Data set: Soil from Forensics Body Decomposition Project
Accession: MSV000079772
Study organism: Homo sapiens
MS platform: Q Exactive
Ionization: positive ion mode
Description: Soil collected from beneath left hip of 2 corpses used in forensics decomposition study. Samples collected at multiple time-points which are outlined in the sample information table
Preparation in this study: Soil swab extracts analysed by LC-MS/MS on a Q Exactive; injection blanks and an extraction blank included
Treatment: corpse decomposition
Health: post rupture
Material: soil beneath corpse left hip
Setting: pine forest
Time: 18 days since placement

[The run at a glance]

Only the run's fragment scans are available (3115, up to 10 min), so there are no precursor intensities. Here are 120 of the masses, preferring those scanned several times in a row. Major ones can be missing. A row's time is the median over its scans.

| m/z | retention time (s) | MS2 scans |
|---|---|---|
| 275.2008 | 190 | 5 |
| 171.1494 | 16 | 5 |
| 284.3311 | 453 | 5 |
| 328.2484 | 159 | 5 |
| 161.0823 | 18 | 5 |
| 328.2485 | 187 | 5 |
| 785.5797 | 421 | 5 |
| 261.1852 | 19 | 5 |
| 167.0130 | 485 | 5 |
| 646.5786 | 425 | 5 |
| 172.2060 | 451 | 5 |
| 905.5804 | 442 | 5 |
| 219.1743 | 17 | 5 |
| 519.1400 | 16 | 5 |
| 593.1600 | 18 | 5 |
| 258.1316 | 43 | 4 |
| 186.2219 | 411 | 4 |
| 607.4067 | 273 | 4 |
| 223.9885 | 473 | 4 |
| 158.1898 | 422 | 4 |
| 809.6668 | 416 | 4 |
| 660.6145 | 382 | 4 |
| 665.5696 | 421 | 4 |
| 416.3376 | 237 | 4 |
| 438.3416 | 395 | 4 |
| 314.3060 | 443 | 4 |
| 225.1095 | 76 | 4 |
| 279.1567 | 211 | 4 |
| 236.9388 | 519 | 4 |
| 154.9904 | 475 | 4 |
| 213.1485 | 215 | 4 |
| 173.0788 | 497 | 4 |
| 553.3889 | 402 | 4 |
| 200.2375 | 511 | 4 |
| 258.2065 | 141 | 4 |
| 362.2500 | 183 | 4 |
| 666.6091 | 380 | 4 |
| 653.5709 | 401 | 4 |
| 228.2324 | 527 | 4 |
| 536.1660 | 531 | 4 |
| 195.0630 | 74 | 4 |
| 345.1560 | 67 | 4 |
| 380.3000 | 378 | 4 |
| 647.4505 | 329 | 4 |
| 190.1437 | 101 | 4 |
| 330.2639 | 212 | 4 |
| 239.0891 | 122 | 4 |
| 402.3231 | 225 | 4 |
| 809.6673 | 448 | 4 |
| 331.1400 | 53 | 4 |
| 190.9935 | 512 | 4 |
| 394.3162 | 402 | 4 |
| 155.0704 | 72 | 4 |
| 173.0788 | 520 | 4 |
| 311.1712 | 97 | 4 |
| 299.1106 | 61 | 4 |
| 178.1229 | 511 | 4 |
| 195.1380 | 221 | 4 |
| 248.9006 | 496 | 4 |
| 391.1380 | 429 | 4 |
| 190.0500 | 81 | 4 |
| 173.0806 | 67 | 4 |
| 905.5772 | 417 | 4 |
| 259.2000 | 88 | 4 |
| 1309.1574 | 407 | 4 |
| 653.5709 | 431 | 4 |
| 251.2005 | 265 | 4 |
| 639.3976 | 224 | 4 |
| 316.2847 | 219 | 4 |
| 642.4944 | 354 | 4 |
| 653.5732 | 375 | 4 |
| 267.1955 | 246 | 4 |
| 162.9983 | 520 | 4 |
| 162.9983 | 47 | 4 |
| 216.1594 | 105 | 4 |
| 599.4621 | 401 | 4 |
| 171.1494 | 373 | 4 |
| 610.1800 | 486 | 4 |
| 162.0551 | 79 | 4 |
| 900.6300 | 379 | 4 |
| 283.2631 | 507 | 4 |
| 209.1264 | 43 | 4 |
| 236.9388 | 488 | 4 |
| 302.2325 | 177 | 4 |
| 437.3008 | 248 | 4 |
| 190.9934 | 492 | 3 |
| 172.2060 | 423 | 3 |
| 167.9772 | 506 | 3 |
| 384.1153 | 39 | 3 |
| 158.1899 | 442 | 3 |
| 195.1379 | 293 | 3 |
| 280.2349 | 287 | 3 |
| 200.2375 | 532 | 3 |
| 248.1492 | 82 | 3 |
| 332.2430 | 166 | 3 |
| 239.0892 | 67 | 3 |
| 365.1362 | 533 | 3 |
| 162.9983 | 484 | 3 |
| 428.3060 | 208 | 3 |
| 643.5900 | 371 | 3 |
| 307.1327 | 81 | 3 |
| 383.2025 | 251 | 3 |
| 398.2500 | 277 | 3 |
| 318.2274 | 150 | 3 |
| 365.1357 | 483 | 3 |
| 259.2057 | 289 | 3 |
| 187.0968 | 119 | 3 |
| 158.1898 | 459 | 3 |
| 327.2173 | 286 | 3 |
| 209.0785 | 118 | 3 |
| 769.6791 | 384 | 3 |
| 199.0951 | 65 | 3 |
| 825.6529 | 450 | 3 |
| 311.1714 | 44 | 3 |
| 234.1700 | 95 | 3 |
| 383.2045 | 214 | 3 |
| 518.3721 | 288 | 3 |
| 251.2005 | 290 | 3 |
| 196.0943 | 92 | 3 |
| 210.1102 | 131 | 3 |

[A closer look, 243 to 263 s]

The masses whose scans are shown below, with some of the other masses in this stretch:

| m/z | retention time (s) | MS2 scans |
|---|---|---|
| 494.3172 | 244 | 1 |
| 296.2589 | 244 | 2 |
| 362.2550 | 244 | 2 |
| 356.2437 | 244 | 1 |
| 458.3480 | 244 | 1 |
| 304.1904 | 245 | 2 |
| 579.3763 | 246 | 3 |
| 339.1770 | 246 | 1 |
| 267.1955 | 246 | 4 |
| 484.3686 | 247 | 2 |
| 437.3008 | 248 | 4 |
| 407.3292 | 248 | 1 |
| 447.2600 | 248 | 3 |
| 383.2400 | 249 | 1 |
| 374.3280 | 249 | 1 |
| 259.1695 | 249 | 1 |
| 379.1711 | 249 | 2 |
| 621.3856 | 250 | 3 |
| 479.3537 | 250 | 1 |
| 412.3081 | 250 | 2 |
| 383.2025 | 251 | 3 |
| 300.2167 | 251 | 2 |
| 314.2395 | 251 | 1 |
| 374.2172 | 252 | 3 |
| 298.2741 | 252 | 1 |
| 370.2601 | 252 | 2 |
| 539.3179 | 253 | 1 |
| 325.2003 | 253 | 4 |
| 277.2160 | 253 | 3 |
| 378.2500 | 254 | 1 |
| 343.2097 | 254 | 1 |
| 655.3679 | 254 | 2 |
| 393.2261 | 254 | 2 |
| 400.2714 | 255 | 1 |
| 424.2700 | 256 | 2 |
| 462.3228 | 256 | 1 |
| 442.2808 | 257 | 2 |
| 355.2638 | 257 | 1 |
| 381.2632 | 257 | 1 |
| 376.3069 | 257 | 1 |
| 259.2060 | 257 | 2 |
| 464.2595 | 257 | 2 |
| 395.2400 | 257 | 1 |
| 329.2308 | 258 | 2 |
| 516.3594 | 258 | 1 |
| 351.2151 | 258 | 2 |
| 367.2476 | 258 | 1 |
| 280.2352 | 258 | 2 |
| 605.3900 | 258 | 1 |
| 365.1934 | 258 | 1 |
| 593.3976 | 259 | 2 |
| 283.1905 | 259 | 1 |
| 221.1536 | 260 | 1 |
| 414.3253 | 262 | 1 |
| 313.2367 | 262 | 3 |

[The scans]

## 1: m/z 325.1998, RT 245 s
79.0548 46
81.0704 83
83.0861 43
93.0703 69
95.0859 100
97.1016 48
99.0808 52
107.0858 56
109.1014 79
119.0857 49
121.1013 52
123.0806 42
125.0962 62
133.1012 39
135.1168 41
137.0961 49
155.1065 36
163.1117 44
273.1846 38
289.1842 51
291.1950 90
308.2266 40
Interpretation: Fragments with one fitting formula: 109.1014 C8H13+, 107.0858 C8H11+, 95.0859 C7H11+, 93.0703 C7H9+, 81.0704 C6H9+.

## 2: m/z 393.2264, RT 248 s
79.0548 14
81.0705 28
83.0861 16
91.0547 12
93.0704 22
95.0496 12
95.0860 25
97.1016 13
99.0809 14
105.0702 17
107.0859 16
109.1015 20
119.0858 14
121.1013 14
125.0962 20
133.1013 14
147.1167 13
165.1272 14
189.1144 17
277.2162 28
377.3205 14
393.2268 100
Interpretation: Fragments with one fitting formula: 109.1015 C8H13+, 105.0702 C8H9+, 95.0860 C7H11+, 93.0704 C7H9+, 81.0705 C6H9+.

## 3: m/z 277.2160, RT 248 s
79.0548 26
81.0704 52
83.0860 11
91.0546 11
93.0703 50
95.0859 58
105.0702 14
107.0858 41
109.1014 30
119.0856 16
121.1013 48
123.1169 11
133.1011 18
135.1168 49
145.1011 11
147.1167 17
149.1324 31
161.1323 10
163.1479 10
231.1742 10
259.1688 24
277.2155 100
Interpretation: Fragment formulas: 95.0859 C7H11+, 81.0704 C6H9+. Composition C18H29O2+; not identified further. Confidence 1.00.

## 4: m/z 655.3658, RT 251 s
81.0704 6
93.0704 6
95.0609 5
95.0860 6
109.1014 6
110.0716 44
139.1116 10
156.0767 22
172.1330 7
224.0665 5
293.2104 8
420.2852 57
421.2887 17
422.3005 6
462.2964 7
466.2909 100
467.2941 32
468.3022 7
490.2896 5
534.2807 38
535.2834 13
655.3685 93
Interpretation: Fragments with one fitting formula: 156.0767 C6H10N3O2+, 110.0716 C5H8N3+, 109.1014 C8H13+, 95.0860 C7H11+, 93.0704 C7H9+.

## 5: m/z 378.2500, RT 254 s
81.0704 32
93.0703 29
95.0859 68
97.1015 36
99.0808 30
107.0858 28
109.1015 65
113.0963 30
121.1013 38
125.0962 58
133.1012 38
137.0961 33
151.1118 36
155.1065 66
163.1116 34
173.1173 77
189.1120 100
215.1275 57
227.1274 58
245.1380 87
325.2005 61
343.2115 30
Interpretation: Fragments with one fitting formula: 151.1118 C10H15O+, 137.0961 C9H13O+, 109.1015 C8H13+, 97.1015 C7H13+, 95.0859 C7H11+. Ranked ion formulas (unconfirmed): C18H36NO7+, score 0.37.

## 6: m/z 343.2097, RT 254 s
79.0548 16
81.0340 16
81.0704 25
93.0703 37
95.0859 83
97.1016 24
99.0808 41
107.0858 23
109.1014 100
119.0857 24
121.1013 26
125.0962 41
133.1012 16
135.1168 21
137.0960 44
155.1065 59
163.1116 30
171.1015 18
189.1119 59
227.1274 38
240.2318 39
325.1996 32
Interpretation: Neutral losses: H2O to 325.1996. Fragment formulas: 109.1014 C8H13+, 95.0859 C7H11+. Likely formula C18H30O6 ([M+H]+, ion C18H31O6+). Confidence 0.84.

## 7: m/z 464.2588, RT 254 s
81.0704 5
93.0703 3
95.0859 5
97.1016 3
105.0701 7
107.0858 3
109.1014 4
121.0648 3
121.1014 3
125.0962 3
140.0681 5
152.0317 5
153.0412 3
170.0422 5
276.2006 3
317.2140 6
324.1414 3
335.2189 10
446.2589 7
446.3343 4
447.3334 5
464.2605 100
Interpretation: Fragments with one fitting formula: 109.1014 C8H13+, 107.0858 C8H11+, 105.0701 C8H9+, 95.0859 C7H11+, 81.0704 C6H9+.

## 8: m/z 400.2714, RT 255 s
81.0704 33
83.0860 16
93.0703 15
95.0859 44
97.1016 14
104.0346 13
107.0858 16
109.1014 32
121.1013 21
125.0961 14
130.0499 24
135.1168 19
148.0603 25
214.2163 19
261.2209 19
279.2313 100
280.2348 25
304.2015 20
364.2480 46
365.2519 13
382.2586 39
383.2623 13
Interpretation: Fragments with one fitting formula: 130.0499 C5H8NO3+, 109.1014 C8H13+, 107.0858 C8H11+, 95.0859 C7H11+, 81.0704 C6H9+.

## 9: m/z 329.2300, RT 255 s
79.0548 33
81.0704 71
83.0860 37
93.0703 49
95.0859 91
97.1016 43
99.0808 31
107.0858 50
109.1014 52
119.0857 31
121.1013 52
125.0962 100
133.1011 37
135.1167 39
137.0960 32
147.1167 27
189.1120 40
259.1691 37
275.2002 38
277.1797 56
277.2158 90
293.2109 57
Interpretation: Fragments with one fitting formula: 109.1014 C8H13+, 107.0858 C8H11+, 95.0859 C7H11+, 93.0703 C7H9+, 81.0704 C6H9+.

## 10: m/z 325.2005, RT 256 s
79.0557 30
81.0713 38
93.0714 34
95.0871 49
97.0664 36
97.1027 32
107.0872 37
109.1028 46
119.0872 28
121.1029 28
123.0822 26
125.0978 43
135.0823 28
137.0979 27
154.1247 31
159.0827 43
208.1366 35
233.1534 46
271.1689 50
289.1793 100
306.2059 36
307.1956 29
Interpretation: Appears at about the same time as scan 6, and together they fit one molecule, C18H30O6, as [M+H]+ there and [M+H-H2O]+ here. That would make the ion C18H29O5+.

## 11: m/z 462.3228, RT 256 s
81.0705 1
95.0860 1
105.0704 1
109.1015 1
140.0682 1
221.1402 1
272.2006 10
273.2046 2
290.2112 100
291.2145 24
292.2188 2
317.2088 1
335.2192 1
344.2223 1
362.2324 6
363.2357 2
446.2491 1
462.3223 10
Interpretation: Fragment formulas: 362.2324 C21H32NO4+, 290.2112 C18H28NO2+, 272.2006 C18H26NO+. Tentative composition C27H44NO5+. Confidence 0.60.

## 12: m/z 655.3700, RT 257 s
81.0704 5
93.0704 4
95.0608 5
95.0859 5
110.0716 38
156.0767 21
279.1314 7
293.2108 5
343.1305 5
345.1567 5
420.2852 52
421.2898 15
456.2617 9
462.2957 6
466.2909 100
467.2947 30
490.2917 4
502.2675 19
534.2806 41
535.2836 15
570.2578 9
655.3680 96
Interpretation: Fragments with one fitting formula: 156.0767 C6H10N3O2+, 110.0716 C5H8N3+, 95.0859 C7H11+, 95.0608 C5H7N2+, 81.0704 C6H9+.

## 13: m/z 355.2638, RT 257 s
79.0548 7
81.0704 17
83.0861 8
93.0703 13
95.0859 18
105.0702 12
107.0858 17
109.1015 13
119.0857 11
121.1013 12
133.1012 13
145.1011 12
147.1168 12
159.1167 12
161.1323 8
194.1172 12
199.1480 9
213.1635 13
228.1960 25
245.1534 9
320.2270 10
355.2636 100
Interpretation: Assigned ions: 107.0858 C8H11+, 95.0859 C7H11+, 81.0704 C6H9+. Composition C24H35O2+; not identified further. Confidence 0.99.

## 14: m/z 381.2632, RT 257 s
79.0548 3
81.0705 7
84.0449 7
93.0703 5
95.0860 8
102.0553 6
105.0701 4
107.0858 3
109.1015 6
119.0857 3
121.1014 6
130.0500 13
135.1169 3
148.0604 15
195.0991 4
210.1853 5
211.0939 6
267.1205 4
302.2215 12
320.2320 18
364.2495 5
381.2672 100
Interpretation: Fragments with one fitting formula: 130.0500 C5H8NO3+, 109.1015 C8H13+, 95.0860 C7H11+, 84.0449 C4H6NO+, 81.0705 C6H9+.

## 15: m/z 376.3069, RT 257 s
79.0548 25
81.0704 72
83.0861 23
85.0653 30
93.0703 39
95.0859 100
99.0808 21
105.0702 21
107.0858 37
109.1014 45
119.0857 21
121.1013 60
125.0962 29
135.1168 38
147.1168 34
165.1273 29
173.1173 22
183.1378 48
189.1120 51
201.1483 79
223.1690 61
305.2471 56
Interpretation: Assigned ions: 305.2471 C20H33O2+, 201.1483 C11H21O3+, 189.1120 C9H17O4+, 183.1378 C11H19O2+, 95.0859 C7H11+, 81.0704 C6H9+. Likely formula C20H38O5 ([M+NH4]+, ion C20H42NO5+). Confidence 0.75.

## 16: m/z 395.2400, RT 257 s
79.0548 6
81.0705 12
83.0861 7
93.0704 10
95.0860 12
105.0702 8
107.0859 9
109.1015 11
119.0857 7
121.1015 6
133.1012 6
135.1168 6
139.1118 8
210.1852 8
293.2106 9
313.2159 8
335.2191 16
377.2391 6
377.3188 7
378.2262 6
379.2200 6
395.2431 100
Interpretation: Neutral losses: C2H4O2 to 335.2191. Assigned product ions: 335.2191 C18H32NaO4+, 109.1015 C8H13+, 95.0860 C7H11+, 81.0705 C6H9+. Tentative composition C20H36NaO6+. Confidence 0.59.

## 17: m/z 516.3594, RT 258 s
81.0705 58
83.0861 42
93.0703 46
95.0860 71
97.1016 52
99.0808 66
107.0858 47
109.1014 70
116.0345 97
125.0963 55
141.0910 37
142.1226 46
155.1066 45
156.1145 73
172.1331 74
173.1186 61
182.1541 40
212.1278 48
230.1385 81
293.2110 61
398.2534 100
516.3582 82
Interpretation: Fragments with one fitting formula: 116.0345 C4H6NO3+, 109.1014 C8H13+, 99.0808 C6H11O+, 95.0860 C7H11+, 81.0705 C6H9+.

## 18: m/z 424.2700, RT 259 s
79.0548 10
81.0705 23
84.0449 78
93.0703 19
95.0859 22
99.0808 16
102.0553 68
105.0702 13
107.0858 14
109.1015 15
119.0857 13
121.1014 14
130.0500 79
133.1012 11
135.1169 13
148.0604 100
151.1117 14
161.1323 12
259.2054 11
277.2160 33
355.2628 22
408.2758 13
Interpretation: Assigned product ions: 277.2160 C18H29O2+, 148.0604 C5H10NO4+, 130.0500 C5H8NO3+, 102.0553 C4H8NO2+, 84.0449 C4H6NO+, 81.0705 C6H9+. Level 3: related to FA 16:3 amide of glutamic acid, with +C2H4O (+44.0262 Da). Likely C23H37NO6, observed as [M+H]+. The formula is firmer than the structure.

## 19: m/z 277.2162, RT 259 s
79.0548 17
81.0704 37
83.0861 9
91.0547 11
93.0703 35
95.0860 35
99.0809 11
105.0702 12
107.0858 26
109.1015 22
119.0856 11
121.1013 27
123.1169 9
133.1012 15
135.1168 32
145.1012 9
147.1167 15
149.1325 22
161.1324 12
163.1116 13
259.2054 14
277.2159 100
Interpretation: Assigned product ions: 95.0860 C7H11+, 81.0704 C6H9+. Composition C18H29O2+; not identified further. Confidence 1.00.

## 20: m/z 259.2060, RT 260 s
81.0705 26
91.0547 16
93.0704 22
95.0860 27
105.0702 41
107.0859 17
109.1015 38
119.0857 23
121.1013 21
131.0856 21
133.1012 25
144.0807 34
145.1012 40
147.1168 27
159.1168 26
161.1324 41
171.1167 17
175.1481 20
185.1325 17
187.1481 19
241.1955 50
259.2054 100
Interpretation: Fragments: 241.1955 C18H25+, 161.1324 C12H17+, 105.0702 C8H9+. Composition C18H27O+; not identified further. Confidence 1.00.

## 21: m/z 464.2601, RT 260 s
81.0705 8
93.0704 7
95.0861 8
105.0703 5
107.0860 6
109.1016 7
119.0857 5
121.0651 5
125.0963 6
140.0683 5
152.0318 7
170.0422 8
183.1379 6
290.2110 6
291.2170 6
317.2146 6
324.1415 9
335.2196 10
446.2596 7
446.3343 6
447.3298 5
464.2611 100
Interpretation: Tentative composition C23H39NNaO7+. Another ion of the same compound would help confirm this. Confidence 0.90.

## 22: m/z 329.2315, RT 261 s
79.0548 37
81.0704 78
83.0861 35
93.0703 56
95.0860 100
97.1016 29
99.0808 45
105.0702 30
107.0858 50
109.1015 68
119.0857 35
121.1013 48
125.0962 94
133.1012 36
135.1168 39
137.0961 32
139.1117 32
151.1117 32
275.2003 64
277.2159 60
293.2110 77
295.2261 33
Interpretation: Tentative composition C18H33O5+. Another ion of the same compound would help confirm this. Confidence 0.83.

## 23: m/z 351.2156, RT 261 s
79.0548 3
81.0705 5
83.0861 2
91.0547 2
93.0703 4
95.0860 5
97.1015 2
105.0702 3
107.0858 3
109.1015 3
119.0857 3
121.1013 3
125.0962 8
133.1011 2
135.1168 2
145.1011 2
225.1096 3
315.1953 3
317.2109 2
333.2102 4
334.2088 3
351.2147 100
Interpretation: Neutral losses: 2 H2O to 315.1953. Fragments with one fitting formula: 107.0858 C8H11+, 105.0702 C8H9+, 95.0860 C7H11+, 93.0703 C7H9+, 81.0705 C6H9+. Ranked ion formulas (unconfirmed): C20H31O5+, score 0.30.

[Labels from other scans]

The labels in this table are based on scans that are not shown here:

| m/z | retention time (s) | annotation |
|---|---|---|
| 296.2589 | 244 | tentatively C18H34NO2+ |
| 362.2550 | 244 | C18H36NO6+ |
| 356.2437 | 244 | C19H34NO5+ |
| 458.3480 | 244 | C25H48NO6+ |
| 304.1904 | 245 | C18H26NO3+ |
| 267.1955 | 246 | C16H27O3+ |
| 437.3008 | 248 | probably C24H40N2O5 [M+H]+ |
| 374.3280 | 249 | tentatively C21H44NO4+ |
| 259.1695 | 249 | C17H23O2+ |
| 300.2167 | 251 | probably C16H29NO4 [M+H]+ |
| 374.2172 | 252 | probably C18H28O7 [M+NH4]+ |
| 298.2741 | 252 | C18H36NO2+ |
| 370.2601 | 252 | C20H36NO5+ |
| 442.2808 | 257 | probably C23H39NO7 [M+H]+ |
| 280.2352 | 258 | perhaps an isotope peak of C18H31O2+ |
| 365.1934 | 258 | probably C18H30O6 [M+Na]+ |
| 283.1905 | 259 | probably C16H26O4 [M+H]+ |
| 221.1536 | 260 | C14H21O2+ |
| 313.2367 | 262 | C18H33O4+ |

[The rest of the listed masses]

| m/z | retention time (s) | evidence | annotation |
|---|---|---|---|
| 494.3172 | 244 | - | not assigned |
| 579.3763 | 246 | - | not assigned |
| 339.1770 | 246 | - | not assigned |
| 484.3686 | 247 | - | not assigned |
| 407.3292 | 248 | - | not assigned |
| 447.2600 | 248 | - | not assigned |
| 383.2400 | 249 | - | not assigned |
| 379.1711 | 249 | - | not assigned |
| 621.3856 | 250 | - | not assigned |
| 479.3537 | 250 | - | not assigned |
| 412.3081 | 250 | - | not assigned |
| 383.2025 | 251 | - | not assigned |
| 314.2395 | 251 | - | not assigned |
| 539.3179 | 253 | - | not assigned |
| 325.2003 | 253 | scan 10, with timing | probably [M+H-H2O]+ of the molecule that gives 343.2097 (C18H30O6) |
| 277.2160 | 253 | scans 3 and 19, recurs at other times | C18H29O2+ (perhaps background, or a peak's tail) |
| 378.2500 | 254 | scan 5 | not assigned |
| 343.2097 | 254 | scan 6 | probably C18H30O6 [M+H]+ |
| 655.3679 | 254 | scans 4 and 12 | not assigned |
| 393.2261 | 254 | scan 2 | not assigned |
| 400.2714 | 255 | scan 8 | not assigned |
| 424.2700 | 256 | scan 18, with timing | probably [M+H-H2O]+ of the molecule that gives 442.2808 (C23H39NO7) |
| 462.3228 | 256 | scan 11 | tentatively C27H44NO5+ |
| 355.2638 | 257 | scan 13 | C24H35O2+ |
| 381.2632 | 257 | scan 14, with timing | probably [M+Na]+ of the molecule that gives 376.3069 (C20H38O5) |
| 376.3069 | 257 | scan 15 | probably C20H38O5 [M+NH4]+ |
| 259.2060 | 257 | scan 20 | C18H27O+ |
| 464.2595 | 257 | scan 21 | tentatively C23H39NNaO7+ |
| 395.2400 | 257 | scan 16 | tentatively C20H36NaO6+ |
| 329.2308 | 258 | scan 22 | tentatively C18H33O5+ |
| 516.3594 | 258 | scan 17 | not assigned |
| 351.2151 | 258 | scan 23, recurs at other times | not assigned (perhaps background, or a peak's tail) |
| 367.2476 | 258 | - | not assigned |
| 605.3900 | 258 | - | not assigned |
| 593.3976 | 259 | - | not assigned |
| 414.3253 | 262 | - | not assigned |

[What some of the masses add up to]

- At 254 s, 2 masses probably come from one molecule, C18H30O6: 343.2097 [M+H]+ and 325.2003 [M+H-H2O]+.
- At 257 s, 2 masses probably come from one molecule, C23H39NO7: 442.2808 [M+H]+ and 424.2700 [M+H-H2O]+.
- At 257 s, 2 masses probably come from one molecule, C20H38O5: 376.3069 [M+NH4]+ and 381.2632 [M+Na]+.